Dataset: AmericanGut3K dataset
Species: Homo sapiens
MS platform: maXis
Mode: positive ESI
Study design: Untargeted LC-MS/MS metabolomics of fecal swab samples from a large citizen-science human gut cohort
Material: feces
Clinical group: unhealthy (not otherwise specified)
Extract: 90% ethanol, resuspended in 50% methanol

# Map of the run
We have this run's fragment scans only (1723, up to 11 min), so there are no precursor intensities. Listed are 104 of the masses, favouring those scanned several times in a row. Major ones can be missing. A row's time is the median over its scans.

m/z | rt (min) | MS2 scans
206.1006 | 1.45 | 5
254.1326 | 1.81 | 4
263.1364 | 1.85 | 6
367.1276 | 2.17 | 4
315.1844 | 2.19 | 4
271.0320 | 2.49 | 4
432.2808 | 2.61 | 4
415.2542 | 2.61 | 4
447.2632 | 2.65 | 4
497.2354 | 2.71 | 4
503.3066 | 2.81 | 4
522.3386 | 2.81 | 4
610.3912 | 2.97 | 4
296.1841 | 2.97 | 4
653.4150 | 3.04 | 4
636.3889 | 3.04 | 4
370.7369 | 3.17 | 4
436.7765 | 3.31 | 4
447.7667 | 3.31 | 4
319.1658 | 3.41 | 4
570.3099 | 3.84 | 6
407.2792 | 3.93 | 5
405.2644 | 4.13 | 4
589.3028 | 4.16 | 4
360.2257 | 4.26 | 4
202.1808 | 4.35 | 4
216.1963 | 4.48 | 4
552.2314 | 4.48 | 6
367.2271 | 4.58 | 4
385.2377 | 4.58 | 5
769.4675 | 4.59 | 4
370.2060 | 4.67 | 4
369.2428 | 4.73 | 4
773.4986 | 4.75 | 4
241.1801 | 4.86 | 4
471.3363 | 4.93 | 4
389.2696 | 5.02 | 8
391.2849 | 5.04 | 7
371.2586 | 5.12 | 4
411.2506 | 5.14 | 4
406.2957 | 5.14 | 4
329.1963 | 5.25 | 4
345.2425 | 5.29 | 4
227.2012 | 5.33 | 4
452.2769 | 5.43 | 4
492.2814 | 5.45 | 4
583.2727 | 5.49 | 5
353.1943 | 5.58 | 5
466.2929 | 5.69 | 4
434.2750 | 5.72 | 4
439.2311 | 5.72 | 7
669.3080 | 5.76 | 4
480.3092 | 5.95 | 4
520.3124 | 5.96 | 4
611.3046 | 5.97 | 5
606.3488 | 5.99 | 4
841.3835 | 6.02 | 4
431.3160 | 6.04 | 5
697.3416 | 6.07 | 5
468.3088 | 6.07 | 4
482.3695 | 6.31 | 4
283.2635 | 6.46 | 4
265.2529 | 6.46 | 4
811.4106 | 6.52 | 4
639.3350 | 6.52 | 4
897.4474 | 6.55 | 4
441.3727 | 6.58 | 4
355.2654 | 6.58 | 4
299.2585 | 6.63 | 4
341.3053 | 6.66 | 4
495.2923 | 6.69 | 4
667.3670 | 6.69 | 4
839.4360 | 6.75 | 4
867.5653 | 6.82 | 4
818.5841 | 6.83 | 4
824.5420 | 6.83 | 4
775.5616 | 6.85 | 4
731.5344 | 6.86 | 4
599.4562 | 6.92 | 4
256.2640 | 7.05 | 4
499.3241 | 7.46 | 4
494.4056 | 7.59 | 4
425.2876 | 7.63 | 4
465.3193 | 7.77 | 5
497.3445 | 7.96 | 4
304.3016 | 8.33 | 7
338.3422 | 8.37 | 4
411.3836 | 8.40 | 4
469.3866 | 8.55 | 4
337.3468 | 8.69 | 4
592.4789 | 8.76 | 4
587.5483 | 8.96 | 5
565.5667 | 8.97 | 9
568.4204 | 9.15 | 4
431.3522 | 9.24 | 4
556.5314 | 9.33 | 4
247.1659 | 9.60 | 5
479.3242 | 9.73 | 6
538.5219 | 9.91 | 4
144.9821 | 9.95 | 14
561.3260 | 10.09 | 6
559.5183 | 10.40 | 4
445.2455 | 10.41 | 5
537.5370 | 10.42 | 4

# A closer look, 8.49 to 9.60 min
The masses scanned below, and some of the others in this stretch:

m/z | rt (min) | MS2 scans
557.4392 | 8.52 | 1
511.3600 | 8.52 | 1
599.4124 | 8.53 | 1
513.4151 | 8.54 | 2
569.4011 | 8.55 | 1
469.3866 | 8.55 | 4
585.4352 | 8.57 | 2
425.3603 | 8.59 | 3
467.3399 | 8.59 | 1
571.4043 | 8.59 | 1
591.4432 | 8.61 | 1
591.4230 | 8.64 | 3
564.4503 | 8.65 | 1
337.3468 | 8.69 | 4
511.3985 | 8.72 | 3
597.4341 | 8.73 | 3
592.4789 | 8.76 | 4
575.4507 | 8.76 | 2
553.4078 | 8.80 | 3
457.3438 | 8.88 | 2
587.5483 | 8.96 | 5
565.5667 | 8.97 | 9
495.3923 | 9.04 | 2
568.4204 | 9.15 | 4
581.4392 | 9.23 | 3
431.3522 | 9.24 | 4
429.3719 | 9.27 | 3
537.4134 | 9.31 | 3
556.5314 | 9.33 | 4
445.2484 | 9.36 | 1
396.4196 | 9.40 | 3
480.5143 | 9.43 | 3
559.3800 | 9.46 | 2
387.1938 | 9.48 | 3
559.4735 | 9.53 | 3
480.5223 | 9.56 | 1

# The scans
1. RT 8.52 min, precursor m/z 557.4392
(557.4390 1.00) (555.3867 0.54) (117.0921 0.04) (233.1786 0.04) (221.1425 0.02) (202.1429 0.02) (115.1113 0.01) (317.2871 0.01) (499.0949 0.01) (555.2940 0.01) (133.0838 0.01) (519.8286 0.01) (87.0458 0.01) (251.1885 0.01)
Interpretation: Ion formula probably C30H62NaO7+. This ion alone may not settle the call.

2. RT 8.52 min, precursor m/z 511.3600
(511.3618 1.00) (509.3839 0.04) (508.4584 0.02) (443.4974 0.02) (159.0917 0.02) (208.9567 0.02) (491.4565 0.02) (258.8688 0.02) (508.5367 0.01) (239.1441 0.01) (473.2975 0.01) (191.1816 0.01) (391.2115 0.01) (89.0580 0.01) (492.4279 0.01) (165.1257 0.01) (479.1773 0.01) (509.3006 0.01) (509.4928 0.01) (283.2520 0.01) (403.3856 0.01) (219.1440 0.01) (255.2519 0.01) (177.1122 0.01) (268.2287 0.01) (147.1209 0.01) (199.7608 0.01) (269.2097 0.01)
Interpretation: Ion formula probably C27H52NaO7+. This ion alone may not settle the call.

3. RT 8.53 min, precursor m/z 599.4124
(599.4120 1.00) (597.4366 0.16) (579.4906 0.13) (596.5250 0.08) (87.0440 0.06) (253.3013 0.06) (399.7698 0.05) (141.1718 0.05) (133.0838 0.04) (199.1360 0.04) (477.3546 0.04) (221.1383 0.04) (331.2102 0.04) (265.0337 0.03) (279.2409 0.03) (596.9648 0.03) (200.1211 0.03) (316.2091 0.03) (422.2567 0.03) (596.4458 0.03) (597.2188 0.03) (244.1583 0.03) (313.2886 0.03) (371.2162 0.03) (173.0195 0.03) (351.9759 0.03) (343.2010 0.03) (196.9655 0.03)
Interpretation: Ion formula probably C33H59O9+. This scan alone may not settle the call.

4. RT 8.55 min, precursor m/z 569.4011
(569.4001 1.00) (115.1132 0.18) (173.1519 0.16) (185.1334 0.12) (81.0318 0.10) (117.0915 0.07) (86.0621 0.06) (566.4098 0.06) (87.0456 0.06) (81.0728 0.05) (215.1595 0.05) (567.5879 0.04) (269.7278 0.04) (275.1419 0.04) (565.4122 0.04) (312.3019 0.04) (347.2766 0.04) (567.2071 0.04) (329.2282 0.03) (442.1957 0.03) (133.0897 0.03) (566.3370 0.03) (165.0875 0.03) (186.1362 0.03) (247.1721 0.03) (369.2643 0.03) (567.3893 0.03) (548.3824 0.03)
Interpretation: Ion formula probably C30H58NaO8+. This scan alone may not settle the call.

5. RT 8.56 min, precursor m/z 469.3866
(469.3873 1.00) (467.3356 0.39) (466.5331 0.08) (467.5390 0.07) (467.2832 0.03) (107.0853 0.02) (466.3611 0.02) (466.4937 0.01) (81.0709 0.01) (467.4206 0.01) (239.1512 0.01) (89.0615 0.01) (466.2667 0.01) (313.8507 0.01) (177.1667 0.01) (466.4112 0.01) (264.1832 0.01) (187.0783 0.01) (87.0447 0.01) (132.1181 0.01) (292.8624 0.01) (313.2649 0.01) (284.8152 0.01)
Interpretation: Ion formula probably C26H54NaO5+. This ion alone may not settle the call.

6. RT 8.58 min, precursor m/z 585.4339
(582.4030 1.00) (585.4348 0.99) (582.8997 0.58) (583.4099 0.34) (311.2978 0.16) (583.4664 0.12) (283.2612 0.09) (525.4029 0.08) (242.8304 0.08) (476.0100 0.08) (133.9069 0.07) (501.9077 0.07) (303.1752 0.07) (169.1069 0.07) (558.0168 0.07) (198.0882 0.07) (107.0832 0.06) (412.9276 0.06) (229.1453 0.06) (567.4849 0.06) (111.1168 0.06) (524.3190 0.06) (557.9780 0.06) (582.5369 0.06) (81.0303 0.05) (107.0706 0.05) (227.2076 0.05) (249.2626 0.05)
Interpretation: Low-mass fragments fit 111.1168 C8H15+, 107.0706 C4H11O3+.

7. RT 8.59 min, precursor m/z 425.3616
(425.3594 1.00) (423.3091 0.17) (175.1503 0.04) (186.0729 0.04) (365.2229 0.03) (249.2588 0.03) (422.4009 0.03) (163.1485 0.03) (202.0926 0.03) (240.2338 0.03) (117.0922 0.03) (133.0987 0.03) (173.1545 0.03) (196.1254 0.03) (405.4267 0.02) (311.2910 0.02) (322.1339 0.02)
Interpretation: Ion formula probably C26H49O4+. This scan alone may not settle the call.

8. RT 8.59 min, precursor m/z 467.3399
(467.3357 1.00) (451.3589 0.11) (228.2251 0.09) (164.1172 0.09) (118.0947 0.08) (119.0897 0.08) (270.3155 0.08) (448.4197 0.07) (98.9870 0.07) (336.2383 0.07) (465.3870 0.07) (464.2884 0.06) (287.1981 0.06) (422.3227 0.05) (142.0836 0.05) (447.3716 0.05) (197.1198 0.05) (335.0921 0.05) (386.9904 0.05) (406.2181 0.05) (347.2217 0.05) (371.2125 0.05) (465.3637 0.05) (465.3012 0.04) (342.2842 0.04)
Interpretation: Ion formula probably C27H47O6+. This scan alone may not settle the call.

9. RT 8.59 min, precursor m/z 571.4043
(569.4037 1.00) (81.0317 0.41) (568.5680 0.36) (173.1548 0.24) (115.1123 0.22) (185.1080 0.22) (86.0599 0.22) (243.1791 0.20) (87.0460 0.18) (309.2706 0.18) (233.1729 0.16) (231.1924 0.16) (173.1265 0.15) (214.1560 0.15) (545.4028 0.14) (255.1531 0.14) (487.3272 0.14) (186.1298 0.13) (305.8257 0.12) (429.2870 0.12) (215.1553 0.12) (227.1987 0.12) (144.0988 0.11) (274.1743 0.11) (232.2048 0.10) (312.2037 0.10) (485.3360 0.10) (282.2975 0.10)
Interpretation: Low-mass fragments fit 115.1123 C7H15O+, 86.0599 C4H8NO+.

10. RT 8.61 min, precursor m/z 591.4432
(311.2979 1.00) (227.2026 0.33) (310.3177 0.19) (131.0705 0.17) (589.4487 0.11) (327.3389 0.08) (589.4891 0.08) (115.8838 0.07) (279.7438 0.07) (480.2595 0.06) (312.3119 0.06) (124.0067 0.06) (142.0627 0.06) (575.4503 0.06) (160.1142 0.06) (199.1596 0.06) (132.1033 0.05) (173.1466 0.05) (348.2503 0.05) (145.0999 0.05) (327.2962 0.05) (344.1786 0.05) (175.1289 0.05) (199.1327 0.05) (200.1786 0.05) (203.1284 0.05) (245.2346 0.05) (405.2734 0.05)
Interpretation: Ion formula probably C32H63O9+. This scan alone may not settle the call. Much of the strong signal is not assigned to this ion.

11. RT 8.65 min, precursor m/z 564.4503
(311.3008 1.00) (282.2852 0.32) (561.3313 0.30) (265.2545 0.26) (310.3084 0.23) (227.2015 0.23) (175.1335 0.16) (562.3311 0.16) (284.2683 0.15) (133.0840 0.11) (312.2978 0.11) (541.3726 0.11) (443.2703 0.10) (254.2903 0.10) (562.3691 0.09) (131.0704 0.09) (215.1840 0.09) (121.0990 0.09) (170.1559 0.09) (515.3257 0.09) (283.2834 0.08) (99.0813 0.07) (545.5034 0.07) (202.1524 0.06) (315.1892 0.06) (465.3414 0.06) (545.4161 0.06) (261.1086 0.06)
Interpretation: Ion formula probably C30H62NO8+. This scan alone may not settle the call.

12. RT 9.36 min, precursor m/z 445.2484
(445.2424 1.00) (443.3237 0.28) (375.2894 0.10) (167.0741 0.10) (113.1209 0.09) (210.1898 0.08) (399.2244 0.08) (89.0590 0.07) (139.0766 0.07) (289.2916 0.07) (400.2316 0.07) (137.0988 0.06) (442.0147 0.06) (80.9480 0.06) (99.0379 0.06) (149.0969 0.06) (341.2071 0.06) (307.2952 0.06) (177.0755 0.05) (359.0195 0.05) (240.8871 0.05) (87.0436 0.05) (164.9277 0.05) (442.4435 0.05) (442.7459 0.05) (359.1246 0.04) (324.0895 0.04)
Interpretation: Low-mass fragments fit 89.0590 C4H9O2+, 87.0436 C4H7O2+. Often a marker: 89.0590 (polyethylene glycol unit); isomers are possible.

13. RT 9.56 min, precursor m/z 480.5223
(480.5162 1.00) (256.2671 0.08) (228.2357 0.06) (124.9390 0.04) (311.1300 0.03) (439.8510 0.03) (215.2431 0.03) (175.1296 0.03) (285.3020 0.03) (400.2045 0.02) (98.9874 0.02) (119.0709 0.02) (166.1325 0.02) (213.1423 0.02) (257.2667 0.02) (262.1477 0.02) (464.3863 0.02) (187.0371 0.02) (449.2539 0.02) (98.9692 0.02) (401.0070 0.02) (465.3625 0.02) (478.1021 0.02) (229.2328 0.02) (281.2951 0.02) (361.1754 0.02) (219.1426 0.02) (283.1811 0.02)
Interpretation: Low-mass fragments fit 119.0709 C5H11O3+.

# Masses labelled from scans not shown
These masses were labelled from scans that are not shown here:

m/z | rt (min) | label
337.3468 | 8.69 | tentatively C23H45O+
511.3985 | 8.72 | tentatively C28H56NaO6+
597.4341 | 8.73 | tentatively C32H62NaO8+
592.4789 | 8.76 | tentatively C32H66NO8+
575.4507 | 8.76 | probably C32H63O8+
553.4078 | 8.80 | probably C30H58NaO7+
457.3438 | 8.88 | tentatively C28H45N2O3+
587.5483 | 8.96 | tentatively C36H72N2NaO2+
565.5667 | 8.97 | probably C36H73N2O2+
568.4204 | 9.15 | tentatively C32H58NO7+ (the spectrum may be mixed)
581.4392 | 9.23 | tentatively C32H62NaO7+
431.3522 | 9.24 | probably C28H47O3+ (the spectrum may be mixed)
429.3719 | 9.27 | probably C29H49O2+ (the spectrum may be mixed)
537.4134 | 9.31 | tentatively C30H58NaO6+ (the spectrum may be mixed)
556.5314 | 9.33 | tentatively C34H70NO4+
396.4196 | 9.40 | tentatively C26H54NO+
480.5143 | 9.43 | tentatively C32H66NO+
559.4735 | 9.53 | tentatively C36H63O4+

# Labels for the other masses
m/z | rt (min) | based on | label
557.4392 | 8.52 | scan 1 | tentatively C30H62NaO7+
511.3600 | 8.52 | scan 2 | tentatively C27H52NaO7+
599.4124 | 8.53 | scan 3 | tentatively C33H59O9+
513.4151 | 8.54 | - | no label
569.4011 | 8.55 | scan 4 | tentatively C30H58NaO8+
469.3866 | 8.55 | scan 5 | tentatively C26H54NaO5+
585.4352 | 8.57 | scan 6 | no label
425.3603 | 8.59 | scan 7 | tentatively C26H49O4+
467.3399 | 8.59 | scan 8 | tentatively C27H47O6+
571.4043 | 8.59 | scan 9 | no label
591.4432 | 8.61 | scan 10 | tentatively C32H63O9+ (the spectrum may be mixed)
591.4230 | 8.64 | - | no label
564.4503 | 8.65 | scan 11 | tentatively C30H62NO8+
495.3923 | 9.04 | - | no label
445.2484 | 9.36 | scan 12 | no label
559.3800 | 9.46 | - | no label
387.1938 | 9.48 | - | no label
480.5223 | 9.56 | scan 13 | no label